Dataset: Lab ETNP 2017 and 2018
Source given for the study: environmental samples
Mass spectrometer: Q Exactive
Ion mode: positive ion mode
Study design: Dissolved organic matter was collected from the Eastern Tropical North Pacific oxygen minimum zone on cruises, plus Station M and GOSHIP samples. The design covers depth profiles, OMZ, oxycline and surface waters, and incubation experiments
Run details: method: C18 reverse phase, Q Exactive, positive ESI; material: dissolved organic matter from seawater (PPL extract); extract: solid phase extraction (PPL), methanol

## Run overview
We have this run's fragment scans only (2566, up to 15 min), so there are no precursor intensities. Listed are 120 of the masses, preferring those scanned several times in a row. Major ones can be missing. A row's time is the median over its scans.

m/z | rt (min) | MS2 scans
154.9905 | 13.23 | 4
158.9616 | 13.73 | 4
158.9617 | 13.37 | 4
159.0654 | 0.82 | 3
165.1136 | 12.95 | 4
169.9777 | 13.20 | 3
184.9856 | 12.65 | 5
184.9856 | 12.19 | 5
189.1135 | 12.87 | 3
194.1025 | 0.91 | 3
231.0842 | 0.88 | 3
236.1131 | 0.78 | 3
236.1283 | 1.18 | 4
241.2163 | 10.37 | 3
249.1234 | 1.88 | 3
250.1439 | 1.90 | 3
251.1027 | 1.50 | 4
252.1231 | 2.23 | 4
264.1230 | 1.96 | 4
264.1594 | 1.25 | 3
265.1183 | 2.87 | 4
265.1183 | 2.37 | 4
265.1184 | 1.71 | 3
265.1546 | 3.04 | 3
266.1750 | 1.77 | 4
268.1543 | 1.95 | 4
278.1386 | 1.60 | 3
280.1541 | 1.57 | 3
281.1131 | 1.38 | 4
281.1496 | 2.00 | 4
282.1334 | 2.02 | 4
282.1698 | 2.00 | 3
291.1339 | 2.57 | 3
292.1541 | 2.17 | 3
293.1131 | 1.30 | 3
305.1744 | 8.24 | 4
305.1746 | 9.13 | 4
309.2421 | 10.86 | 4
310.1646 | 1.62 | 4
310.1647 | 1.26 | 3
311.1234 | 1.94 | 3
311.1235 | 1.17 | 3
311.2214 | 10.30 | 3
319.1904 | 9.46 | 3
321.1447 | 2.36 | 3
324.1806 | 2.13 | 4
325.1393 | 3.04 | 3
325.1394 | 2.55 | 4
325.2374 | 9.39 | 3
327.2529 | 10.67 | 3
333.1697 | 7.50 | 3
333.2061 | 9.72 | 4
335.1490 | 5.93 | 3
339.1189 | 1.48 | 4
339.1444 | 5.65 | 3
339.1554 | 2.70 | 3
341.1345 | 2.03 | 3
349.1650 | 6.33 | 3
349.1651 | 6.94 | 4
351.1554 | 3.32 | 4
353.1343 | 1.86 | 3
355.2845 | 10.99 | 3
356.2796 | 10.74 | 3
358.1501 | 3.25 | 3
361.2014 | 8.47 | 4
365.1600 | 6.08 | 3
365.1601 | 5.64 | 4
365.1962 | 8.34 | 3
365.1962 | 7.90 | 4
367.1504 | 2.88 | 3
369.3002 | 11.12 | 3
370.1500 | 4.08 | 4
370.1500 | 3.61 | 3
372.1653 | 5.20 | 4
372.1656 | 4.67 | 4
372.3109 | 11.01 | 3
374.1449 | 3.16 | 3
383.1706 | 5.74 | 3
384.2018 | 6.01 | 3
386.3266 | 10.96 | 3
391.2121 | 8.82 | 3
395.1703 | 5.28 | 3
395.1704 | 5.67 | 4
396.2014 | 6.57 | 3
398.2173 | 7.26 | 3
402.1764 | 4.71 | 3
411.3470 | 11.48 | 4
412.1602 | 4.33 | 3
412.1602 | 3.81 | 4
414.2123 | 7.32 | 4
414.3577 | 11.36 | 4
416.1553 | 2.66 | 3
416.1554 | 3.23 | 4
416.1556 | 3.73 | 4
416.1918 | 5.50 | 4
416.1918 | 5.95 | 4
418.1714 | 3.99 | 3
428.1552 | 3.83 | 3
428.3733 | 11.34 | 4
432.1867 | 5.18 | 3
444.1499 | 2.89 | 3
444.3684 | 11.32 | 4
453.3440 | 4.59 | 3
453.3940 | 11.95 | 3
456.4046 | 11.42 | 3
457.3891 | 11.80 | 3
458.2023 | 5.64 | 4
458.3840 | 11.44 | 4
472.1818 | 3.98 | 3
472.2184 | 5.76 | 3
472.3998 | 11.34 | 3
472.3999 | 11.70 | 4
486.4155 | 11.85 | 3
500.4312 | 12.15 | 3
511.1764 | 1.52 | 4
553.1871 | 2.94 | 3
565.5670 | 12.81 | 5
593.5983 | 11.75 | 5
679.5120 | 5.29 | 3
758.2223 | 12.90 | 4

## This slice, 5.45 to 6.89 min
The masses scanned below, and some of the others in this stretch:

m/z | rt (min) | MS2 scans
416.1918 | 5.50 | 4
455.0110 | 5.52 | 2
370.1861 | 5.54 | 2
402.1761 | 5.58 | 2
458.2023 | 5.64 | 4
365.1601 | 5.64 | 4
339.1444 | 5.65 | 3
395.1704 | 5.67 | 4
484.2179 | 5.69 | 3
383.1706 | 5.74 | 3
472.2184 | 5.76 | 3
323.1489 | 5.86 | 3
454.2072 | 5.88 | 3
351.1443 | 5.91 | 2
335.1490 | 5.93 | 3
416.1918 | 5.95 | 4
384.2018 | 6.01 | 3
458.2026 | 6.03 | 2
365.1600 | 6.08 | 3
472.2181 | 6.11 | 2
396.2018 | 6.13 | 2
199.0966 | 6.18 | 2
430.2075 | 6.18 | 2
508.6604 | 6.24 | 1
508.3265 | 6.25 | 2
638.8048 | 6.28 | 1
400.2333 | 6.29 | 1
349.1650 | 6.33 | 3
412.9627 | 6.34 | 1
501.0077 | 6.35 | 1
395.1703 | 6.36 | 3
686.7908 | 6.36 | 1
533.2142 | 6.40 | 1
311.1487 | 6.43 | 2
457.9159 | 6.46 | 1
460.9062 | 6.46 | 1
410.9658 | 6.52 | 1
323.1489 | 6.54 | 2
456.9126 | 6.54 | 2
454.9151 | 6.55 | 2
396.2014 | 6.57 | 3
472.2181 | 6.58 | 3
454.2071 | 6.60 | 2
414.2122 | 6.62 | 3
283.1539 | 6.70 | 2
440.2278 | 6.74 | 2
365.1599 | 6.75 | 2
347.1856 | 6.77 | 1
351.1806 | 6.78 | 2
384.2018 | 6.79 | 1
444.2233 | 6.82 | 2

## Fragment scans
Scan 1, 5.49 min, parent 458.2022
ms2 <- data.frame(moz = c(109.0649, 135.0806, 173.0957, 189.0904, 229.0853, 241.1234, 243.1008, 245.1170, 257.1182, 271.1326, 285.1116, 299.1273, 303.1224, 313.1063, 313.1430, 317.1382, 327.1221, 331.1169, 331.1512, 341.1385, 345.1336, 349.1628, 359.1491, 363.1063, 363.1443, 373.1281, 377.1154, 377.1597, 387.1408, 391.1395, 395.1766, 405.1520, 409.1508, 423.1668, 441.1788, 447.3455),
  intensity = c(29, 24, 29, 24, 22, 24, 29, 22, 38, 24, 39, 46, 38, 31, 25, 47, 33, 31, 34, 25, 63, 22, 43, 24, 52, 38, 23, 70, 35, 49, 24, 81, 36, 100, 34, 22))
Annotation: Likely formula C21H28O10 ([M+NH4]+, ion C21H32NO10+).
Annotated peaks:
- 423.1668 C21H27O9+ (H2O + NH3 lost)
- 409.1508 C20H25O9+
- 391.1395 C20H23O8+
- 377.1597 C20H25O7+
- 373.1281 C20H21O7+
- 363.1443 C19H23O7+
- 363.1063 C18H19O8+
- 359.1491 C20H23O6+
- 345.1336 C19H21O6+
- 341.1385 C20H21O5+
- 331.1169 C18H19O6+
- 327.1221 C19H19O5+
- 317.1382 C18H21O5+
- 313.1430 C19H21O4+
- 313.1063 C18H17O5+
- 299.1273 C18H19O4+
- 245.1170 C15H17O3+
- 243.1008 C15H15O3+
- 241.1234 C16H17O2+
- 229.0853 C14H13O3+
- 189.0904 C12H13O2+
- 173.0957 C12H13O+
- 135.0806 C9H11O+
- 109.0649 C7H9O+

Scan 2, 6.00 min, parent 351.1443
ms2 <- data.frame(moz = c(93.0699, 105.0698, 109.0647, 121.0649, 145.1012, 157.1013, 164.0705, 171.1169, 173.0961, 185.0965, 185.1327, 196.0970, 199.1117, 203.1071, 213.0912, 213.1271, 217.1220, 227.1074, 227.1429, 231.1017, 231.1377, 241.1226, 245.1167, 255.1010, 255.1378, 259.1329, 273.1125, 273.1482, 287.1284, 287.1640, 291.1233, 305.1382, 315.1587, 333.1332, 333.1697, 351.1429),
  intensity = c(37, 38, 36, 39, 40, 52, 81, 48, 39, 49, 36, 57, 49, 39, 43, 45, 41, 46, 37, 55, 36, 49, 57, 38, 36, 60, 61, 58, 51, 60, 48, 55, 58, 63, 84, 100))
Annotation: Likely formula C18H22O7 ([M+H]+, ion C18H23O7+).
Annotated peaks:
- 351.1429 C18H23O7+ (precursor)
- 333.1332 C18H21O6+ (H2O lost)
- 305.1382 C17H21O5+ (CH2O2 lost)
- 291.1233 C16H19O5+ (C2H4O2 lost)
- 287.1284 C17H19O4+ (CH2O2 + H2O lost)
- 273.1482 C17H21O3+ (CH2O4 lost)
- 273.1125 C16H17O4+ (C2H6O3 lost)
- 259.1329 C16H19O3+ (C2H4O4 lost)
- 255.1378 C17H19O2+ (CH4O5 lost)
- 255.1010 C16H15O3+
- 245.1167 C15H17O3+
- 241.1226 C16H17O2+
- 231.1377 C15H19O2+
- 231.1017 C14H15O3+
- 227.1429 C16H19O+
- 227.1074 C15H15O2+
- 217.1220 C14H17O2+
- 213.1271 C15H17O+
- 213.0912 C14H13O2+
- 203.1071 C13H15O2+
- 199.1117 C14H15O+
- 185.1327 C14H17+
- 185.0965 C13H13O+
- 173.0961 C12H13O+
- 171.1169 C13H15+
- 157.1013 C12H13+
- 121.0649 C8H9O+
- 109.0647 C7H9O+
- 105.0698 C8H9+
- 93.0699 C7H9+

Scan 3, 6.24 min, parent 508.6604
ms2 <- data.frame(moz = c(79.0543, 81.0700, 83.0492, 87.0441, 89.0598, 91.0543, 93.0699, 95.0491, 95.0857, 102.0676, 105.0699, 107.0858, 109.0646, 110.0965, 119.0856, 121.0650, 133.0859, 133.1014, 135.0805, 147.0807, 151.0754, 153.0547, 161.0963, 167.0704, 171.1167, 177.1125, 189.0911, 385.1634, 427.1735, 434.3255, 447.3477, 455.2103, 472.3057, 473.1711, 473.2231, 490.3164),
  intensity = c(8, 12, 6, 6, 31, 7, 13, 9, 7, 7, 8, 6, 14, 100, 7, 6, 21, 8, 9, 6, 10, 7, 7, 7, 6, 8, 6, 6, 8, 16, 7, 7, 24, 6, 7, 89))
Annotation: By mass alone: 171.1167 C13H15+, 153.0547 C8H9O3+, 135.0805 C9H11O+, 121.0650 C8H9O+, 119.0856 C9H11+, 110.0965 C7H12N+, 109.0646 C7H9O+, 107.0858 C8H11+, 105.0699 C8H9+, 95.0857 C7H11+, 95.0491 C6H7O+, 93.0699 C7H9+, 91.0543 C7H7+, 89.0598 C4H9O2+, 87.0441 C4H7O2+, 83.0492 C5H7O+, 81.0700 C6H9+, 79.0543 C6H7+. No confident formula. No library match.

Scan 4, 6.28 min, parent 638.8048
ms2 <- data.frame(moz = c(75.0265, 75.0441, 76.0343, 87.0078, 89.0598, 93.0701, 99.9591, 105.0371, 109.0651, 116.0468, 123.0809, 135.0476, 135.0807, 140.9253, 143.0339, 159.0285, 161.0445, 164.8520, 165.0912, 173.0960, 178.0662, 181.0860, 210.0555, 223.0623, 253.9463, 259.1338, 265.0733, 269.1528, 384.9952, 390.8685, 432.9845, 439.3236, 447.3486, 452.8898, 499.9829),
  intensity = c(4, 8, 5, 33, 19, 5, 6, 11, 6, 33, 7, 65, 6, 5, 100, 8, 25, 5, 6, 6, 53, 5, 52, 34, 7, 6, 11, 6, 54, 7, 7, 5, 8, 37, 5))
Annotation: By mass alone: 161.0445 C6H9O5+, 143.0339 C6H7O4+, 135.0807 C9H11O+, 123.0809 C8H11O+, 109.0651 C7H9O+, 89.0598 C4H9O2+, 87.0078 C3H3O3+, 75.0441 C3H7O2+. No confident formula. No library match.

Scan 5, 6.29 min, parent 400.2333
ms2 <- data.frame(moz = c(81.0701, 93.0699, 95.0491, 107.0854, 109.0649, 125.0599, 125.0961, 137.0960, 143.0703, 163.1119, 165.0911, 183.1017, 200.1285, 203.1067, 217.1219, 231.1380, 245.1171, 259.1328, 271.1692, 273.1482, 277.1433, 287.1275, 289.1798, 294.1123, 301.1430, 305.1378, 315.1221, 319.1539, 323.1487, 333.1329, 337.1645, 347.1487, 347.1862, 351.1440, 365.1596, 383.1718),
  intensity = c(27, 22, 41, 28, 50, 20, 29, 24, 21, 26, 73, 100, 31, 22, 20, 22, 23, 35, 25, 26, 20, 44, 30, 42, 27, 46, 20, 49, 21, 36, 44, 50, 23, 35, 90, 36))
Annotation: Ion formula probably C20H34NO7+.
Annotated peaks:
- 347.1862 C20H27O5+ (2 H2O + NH3 lost)
- 337.1645 C18H25O6+
- 323.1487 C17H23O6+
- 319.1539 C18H23O5+
- 305.1378 C17H21O5+
- 301.1430 C18H21O4+
- 289.1798 C18H25O3+
- 287.1275 C17H19O4+
- 273.1482 C17H21O3+
- 271.1692 C18H23O2+
- 217.1219 C14H17O2+
- 203.1067 C13H15O2+
- 200.1285 C10H18NO3+
- 183.1017 C10H15O3+
- 165.0911 C10H13O2+
- 163.1119 C11H15O+
- 143.0703 C7H11O3+
- 137.0960 C9H13O+
- 125.0961 C8H13O+
- 125.0599 C7H9O2+
- 109.0649 C7H9O+
- 107.0854 C8H11+
- 95.0491 C6H7O+
- 93.0699 C7H9+
- 81.0701 C6H9+

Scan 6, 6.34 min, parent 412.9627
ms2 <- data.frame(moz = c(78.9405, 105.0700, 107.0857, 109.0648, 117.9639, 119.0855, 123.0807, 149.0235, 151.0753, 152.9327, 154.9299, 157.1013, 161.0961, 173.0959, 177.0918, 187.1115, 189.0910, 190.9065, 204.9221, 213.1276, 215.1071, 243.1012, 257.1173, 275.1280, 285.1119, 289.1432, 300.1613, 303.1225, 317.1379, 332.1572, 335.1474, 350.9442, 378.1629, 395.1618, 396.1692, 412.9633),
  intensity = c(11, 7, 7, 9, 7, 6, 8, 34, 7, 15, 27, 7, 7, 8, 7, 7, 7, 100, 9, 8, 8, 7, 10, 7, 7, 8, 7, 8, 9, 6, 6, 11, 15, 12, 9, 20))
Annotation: By mass alone: 157.1013 C12H13+, 123.0807 C8H11O+, 119.0855 C9H11+, 109.0648 C7H9O+, 107.0857 C8H11+, 105.0700 C8H9+. No confident formula. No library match.

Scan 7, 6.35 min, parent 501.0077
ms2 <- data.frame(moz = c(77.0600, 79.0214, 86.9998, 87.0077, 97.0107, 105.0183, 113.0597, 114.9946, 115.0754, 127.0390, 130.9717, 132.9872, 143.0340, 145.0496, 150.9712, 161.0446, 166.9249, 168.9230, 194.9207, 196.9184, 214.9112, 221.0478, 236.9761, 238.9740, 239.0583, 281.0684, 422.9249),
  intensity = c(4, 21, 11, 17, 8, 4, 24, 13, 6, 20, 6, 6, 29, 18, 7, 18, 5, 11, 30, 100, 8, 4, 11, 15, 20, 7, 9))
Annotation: By mass alone: 161.0446 C6H9O5+, 145.0496 C6H9O4+, 143.0340 C6H7O4+, 127.0390 C6H7O3+, 115.0754 C6H11O2+, 113.0597 C6H9O2+, 87.0077 C3H3O3+. No confident formula. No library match.

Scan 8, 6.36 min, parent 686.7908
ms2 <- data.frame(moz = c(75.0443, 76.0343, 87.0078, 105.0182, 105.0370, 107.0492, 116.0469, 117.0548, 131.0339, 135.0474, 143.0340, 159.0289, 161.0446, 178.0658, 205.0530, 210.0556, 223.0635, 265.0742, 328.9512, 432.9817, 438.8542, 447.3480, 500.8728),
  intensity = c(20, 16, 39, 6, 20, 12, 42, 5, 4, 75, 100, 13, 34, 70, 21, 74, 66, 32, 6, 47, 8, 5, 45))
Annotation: By mass alone: 161.0446 C6H9O5+, 159.0289 C6H7O5+, 143.0340 C6H7O4+, 107.0492 C7H7O+, 105.0182 C3H5O4+, 87.0078 C3H3O3+, 75.0443 C3H7O2+. No confident formula. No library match.

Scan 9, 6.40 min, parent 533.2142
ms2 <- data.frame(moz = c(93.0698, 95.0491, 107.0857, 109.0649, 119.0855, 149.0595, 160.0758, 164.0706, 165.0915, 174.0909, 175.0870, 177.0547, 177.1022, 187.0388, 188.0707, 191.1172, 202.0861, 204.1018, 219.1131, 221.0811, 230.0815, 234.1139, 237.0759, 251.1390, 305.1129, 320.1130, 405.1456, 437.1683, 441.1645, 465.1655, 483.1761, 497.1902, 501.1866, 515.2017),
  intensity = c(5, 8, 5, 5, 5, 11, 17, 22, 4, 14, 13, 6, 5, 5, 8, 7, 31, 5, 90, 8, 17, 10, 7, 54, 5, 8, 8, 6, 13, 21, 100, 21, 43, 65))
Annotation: Neutral losses: CH4O to 501.1866. By mass alone: 107.0857 C8H11+, 95.0491 C6H7O+, 93.0698 C7H9+. Formula candidates: C26H33N2O10+, score 0.39. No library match.

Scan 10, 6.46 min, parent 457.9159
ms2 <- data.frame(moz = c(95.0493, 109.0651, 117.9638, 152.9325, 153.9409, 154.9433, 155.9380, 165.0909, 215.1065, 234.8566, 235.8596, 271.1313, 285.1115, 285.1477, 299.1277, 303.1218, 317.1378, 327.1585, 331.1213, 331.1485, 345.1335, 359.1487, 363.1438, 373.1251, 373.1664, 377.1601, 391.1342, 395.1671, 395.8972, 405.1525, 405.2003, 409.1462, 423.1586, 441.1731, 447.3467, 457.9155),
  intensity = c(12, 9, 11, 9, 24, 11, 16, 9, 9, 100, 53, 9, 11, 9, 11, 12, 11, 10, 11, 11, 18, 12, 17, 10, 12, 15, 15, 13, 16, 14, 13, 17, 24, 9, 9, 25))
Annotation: By mass alone: 109.0651 C7H9O+, 95.0493 C6H7O+. No confident formula. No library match.

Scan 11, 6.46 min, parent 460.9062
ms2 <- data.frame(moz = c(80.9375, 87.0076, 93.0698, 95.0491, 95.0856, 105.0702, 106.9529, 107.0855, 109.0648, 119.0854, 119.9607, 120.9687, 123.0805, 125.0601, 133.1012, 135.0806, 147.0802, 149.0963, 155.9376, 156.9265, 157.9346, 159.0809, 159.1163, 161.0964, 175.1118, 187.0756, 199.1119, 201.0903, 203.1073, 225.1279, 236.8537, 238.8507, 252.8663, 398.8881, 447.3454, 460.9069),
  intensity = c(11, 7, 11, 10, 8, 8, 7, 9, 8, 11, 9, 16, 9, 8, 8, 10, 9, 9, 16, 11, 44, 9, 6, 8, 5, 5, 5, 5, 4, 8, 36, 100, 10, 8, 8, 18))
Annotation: By mass alone: 159.1163 C12H15+, 149.0963 C10H13O+, 135.0806 C9H11O+, 125.0601 C7H9O2+, 123.0805 C8H11O+, 119.0854 C9H11+, 109.0648 C7H9O+, 107.0855 C8H11+, 105.0702 C8H9+, 95.0856 C7H11+, 95.0491 C6H7O+, 93.0698 C7H9+, 87.0076 C3H3O3+. No confident formula. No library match.

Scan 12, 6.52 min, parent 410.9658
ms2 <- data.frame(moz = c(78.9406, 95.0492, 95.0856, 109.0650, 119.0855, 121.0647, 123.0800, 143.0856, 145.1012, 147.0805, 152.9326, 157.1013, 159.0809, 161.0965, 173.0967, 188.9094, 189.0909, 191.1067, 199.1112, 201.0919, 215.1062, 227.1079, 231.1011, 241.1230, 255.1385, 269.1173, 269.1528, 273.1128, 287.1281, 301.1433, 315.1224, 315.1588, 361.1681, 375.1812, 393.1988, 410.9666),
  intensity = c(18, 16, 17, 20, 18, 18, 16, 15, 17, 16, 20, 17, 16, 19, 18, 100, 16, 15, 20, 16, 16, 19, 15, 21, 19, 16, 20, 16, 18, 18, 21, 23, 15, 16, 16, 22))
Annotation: By mass alone: 157.1013 C12H13+, 143.0856 C11H11+, 121.0647 C8H9O+, 119.0855 C9H11+, 109.0650 C7H9O+, 95.0856 C7H11+, 95.0492 C6H7O+. Formula candidates: C17H14BrCl2N2O+, score 0.48. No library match.

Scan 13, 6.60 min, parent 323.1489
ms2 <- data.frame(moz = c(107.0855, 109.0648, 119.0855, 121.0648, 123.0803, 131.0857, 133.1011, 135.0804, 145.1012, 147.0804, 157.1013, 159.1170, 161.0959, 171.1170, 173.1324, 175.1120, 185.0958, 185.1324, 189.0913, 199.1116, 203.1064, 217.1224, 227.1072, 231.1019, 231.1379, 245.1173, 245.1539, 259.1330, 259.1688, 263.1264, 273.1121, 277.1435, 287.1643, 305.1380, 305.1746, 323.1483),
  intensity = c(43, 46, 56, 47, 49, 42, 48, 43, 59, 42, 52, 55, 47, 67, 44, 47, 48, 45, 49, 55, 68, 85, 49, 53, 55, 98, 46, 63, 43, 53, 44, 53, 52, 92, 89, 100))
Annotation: Likely formula C17H22O6 ([M+H]+, ion C17H23O6+).
Annotated peaks:
- 323.1483 C17H23O6+ (precursor)
- 305.1380 C17H21O5+ (H2O lost)
- 277.1435 C16H21O4+ (CH2O2 lost)
- 273.1121 C16H17O4+
- 259.1330 C16H19O3+ (CH2O2 + H2O lost)
- 245.1539 C16H21O2+ (CH2O4 lost)
- 245.1173 C15H17O3+ (C2H6O3 lost)
- 231.1379 C15H19O2+ (C2H4O4 lost)
- 231.1019 C14H15O3+ (C3H8O3 lost)
- 227.1072 C15H15O2+
- 217.1224 C14H17O2+
- 203.1064 C13H15O2+
- 199.1116 C14H15O+
- 189.0913 C12H13O2+
- 185.1324 C14H17+
- 185.0958 C13H13O+
- 175.1120 C12H15O+
- 173.1324 C13H17+
- 171.1170 C13H15+
- 161.0959 C11H13O+
- 159.1170 C12H15+
- 157.1013 C12H13+
- 147.0804 C10H11O+
- 135.0804 C9H11O+
- 131.0857 C10H11+
- 123.0803 C8H11O+
- 121.0648 C8H9O+
- 119.0855 C9H11+
- 109.0648 C7H9O+
- 107.0855 C8H11+

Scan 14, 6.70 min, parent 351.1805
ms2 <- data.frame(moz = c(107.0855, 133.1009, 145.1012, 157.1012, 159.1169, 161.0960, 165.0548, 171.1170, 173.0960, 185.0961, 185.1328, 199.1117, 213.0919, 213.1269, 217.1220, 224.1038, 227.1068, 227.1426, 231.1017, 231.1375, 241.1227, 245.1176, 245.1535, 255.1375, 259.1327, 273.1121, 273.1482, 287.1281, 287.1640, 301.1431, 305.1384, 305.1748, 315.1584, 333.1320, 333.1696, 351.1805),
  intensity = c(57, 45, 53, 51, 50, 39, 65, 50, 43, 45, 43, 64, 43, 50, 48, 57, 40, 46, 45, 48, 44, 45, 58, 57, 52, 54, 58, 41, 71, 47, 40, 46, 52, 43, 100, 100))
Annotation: Composition C19H27O6+; not identified further.
Annotated peaks:
- 351.1805 C19H27O6+ (precursor)
- 333.1696 C19H25O5+ (H2O lost)
- 315.1584 C19H23O4+ (2 H2O lost)
- 305.1748 C18H25O4+ (CH2O2 lost)
- 305.1384 C17H21O5+ (C2H6O lost)
- 301.1431 C18H21O4+
- 287.1640 C18H23O3+ (CH2O2 + H2O lost)
- 287.1281 C17H19O4+
- 273.1482 C17H21O3+ (C2H6O3 lost)
- 273.1121 C16H17O4+
- 259.1327 C16H19O3+ (C3H8O3 lost)
- 255.1375 C17H19O2+
- 245.1535 C16H21O2+
- 245.1176 C15H17O3+
- 241.1227 C16H17O2+
- 231.1375 C15H19O2+
- 231.1017 C14H15O3+
- 227.1426 C16H19O+
- 224.1038 C12H16O4+•
- 217.1220 C14H17O2+
- 213.1269 C15H17O+
- 199.1117 C14H15O+
- 185.1328 C14H17+
- 185.0961 C13H13O+
- 173.0960 C12H13O+
- 171.1170 C13H15+
- 165.0548 C9H9O3+
- 161.0960 C11H13O+
- 159.1169 C12H15+
- 157.1012 C12H13+
- 107.0855 C8H11+

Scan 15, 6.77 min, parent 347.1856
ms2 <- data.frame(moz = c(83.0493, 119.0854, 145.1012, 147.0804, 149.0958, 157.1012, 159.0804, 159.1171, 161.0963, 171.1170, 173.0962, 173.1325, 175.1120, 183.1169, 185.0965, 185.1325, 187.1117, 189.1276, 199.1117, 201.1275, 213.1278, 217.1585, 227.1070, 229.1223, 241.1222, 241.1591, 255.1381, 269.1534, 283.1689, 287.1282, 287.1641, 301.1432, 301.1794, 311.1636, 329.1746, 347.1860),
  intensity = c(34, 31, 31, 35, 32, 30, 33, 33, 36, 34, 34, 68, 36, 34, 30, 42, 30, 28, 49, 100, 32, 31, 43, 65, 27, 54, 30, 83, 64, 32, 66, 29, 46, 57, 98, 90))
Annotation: Composition C20H27O5+; not identified further.
Annotated peaks:
- 347.1860 C20H27O5+ (precursor)
- 329.1746 C20H25O4+ (H2O lost)
- 311.1636 C20H23O3+ (2 H2O lost)
- 301.1794 C19H25O3+ (CH2O2 lost)
- 301.1432 C18H21O4+ (C2H6O lost)
- 287.1641 C18H23O3+ (C2H4O2 lost)
- 287.1282 C17H19O4+ (C3H8O lost)
- 283.1689 C19H23O2+ (CH2O2 + H2O lost)
- 269.1534 C18H21O2+ (C2H6O3 lost)
- 255.1381 C17H19O2+ (C3H8O3 lost)
- 241.1591 C17H21O+
- 241.1222 C16H17O2+
- 229.1223 C15H17O2+
- 227.1070 C15H15O2+
- 217.1585 C15H21O+
- 213.1278 C15H17O+
- 201.1275 C14H17O+
- 199.1117 C14H15O+
- 189.1276 C13H17O+
- 187.1117 C13H15O+
- 185.1325 C14H17+
- 185.0965 C13H13O+
- 183.1169 C14H15+
- 175.1120 C12H15O+
- 173.1325 C13H17+
- 173.0962 C12H13O+
- 171.1170 C13H15+
- 161.0963 C11H13O+
- 159.1171 C12H15+
- 159.0804 C11H11O+
- 157.1012 C12H13+
- 149.0958 C10H13O+
- 147.0804 C10H11O+
- 119.0854 C9H11+
- 83.0493 C5H7O+

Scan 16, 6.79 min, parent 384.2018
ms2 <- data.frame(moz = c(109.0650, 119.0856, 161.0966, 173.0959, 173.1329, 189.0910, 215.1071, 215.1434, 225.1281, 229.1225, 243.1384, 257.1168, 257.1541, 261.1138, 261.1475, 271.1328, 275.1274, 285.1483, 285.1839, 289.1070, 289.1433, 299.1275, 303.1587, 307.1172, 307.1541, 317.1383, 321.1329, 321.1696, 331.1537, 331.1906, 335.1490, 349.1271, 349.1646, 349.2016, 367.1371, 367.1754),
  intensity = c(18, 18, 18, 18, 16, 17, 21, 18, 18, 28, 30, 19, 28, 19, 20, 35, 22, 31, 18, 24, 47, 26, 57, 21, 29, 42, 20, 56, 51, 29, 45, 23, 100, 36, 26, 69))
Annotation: Likely formula C19H26O7 ([M+NH4]+, ion C19H30NO7+).
Annotated peaks:
- 367.1754 C19H27O7+ (NH3 lost)
- 349.1646 C19H25O6+ (H2O + NH3 lost)
- 335.1490 C18H23O6+
- 331.1537 C19H23O5+ (2 H2O + NH3 lost)
- 321.1696 C18H25O5+ (CH5NO2 lost)
- 321.1329 C17H21O6+
- 317.1383 C18H21O5+
- 307.1541 C17H23O5+ (C2H7NO2 lost)
- 307.1172 C16H19O6+
- 303.1587 C18H23O4+
- 299.1275 C18H19O4+
- 289.1433 C17H21O4+
- 289.1070 C16H17O5+
- 285.1483 C18H21O3+
- 275.1274 C16H19O4+
- 271.1328 C17H19O3+
- 261.1475 C16H21O3+
- 257.1541 C17H21O2+
- 257.1168 C16H17O3+
- 243.1384 C16H19O2+
- 225.1281 C16H17O+
- 215.1434 C15H19O+
- 189.0910 C12H13O2+
- 173.1329 C13H17+
- 173.0959 C12H13O+
- 161.0966 C11H13O+
- 119.0856 C9H11+
- 109.0650 C7H9O+

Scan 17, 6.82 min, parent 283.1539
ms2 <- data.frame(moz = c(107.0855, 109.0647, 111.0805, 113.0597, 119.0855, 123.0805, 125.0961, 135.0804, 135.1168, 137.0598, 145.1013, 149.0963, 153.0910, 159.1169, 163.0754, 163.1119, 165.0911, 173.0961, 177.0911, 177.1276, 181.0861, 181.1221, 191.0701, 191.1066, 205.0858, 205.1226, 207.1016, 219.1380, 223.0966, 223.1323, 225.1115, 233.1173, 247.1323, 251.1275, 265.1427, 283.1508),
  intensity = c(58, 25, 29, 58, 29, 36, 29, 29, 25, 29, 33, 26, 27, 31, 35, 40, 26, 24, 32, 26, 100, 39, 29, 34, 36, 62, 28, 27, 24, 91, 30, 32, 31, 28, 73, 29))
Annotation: Composition C15H23O5+; not identified further.
Annotated peaks:
- 283.1508 C15H23O5+ (precursor)
- 265.1427 C15H21O4+ (H2O lost)
- 251.1275 C14H19O4+ (CH4O lost)
- 247.1323 C15H19O3+ (2 H2O lost)
- 233.1173 C14H17O3+
- 225.1115 C12H17O4+ (C3H6O lost)
- 223.1323 C13H19O3+ (C2H4O2 lost)
- 223.0966 C12H15O4+ (C3H8O lost)
- 219.1380 C14H19O2+ (CH2O2 + H2O lost)
- 207.1016 C12H15O3+ (C3H8O2 lost)
- 205.1226 C13H17O2+ (C2H6O3 lost)
- 205.0858 C12H13O3+
- 191.1066 C12H15O2+ (C3H8O3 lost)
- 181.1221 C11H17O2+
- 181.0861 C10H13O3+
- 177.1276 C12H17O+
- 177.0911 C11H13O2+
- 173.0961 C12H13O+
- 165.0911 C10H13O2+
- 163.1119 C11H15O+
- 163.0754 C10H11O2+
- 159.1169 C12H15+
- 153.0910 C9H13O2+
- 149.0963 C10H13O+
- 137.0598 C8H9O2+
- 135.1168 C10H15+
- 135.0804 C9H11O+
- 125.0961 C8H13O+
- 123.0805 C8H11O+
- 119.0855 C9H11+
- 113.0597 C6H9O2+
- 111.0805 C7H11O+
- 109.0647 C7H9O+
- 107.0855 C8H11+

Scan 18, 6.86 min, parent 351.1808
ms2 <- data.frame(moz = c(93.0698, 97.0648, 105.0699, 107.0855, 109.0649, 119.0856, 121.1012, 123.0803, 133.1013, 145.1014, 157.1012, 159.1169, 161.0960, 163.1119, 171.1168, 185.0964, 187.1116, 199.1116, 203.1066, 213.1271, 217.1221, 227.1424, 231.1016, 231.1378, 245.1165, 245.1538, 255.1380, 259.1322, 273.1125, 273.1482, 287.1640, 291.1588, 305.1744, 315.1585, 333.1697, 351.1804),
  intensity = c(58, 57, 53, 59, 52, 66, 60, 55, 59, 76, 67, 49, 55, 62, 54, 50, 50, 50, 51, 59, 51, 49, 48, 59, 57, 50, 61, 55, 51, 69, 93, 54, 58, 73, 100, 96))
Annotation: Likely formula C19H26O6 ([M+H]+, ion C19H27O6+).
Annotated peaks:
- 351.1804 C19H27O6+ (precursor)
- 333.1697 C19H25O5+ (H2O lost)
- 315.1585 C19H23O4+ (2 H2O lost)
- 305.1744 C18H25O4+ (CH2O2 lost)
- 291.1588 C17H23O4+ (C2H4O2 lost)
- 287.1640 C18H23O3+ (CH2O2 + H2O lost)
- 273.1482 C17H21O3+ (C2H6O3 lost)
- 273.1125 C16H17O4+
- 259.1322 C16H19O3+ (C3H8O3 lost)
- 255.1380 C17H19O2+
- 245.1538 C16H21O2+
- 245.1165 C15H17O3+
- 231.1378 C15H19O2+
- 231.1016 C14H15O3+
- 227.1424 C16H19O+
- 217.1221 C14H17O2+
- 213.1271 C15H17O+
- 203.1066 C13H15O2+
- 199.1116 C14H15O+
- 187.1116 C13H15O+
- 185.0964 C13H13O+
- 171.1168 C13H15+
- 163.1119 C11H15O+
- 161.0960 C11H13O+
- 159.1169 C12H15+
- 157.1012 C12H13+
- 123.0803 C8H11O+
- 121.1012 C9H13+
- 119.0856 C9H11+
- 109.0649 C7H9O+
- 107.0855 C8H11+
- 105.0699 C8H9+
- 97.0648 C6H9O+
- 93.0698 C7H9+

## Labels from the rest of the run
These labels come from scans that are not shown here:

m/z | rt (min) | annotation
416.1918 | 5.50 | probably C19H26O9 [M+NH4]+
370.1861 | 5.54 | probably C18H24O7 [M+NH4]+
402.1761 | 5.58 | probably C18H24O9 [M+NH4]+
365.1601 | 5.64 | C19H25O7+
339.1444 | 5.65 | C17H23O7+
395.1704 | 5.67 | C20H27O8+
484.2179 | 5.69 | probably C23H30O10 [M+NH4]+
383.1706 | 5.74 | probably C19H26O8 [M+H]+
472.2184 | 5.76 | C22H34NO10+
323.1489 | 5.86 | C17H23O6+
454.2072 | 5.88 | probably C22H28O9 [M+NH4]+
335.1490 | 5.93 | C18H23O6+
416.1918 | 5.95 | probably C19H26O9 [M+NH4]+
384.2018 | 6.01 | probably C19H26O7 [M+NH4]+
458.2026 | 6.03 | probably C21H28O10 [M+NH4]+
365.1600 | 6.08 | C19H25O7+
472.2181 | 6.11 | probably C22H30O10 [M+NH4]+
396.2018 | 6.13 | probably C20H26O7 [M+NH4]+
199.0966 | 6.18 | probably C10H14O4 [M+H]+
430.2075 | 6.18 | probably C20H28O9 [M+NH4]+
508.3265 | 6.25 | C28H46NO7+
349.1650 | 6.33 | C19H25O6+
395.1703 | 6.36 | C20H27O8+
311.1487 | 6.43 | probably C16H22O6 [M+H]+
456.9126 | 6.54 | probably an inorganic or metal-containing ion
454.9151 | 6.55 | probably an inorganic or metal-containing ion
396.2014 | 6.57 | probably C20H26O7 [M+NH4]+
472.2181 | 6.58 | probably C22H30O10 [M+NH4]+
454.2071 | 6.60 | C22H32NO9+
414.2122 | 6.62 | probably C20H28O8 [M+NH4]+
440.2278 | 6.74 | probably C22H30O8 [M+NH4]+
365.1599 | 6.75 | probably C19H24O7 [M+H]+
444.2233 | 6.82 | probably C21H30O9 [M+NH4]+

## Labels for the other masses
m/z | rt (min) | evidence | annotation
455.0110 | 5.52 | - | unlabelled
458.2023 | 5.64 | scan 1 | probably C21H28O10 [M+NH4]+
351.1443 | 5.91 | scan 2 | probably C18H22O7 [M+H]+
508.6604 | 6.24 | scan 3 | unlabelled
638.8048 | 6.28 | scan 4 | unlabelled
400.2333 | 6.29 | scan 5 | tentatively C20H34NO7+
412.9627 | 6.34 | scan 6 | unlabelled
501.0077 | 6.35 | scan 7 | unlabelled
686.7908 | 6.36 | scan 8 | unlabelled
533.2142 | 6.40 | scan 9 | unlabelled
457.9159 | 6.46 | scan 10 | unlabelled
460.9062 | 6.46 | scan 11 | unlabelled
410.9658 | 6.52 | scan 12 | unlabelled
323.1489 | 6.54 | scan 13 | probably C17H22O6 [M+H]+
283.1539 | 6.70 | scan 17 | C15H23O5+
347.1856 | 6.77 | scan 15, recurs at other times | C20H27O5+ (perhaps background, or a peak's tail)
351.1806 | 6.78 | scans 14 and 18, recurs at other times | probably C19H26O6 [M+H]+ (perhaps background, or a peak's tail)
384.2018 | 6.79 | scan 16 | probably C19H26O7 [M+NH4]+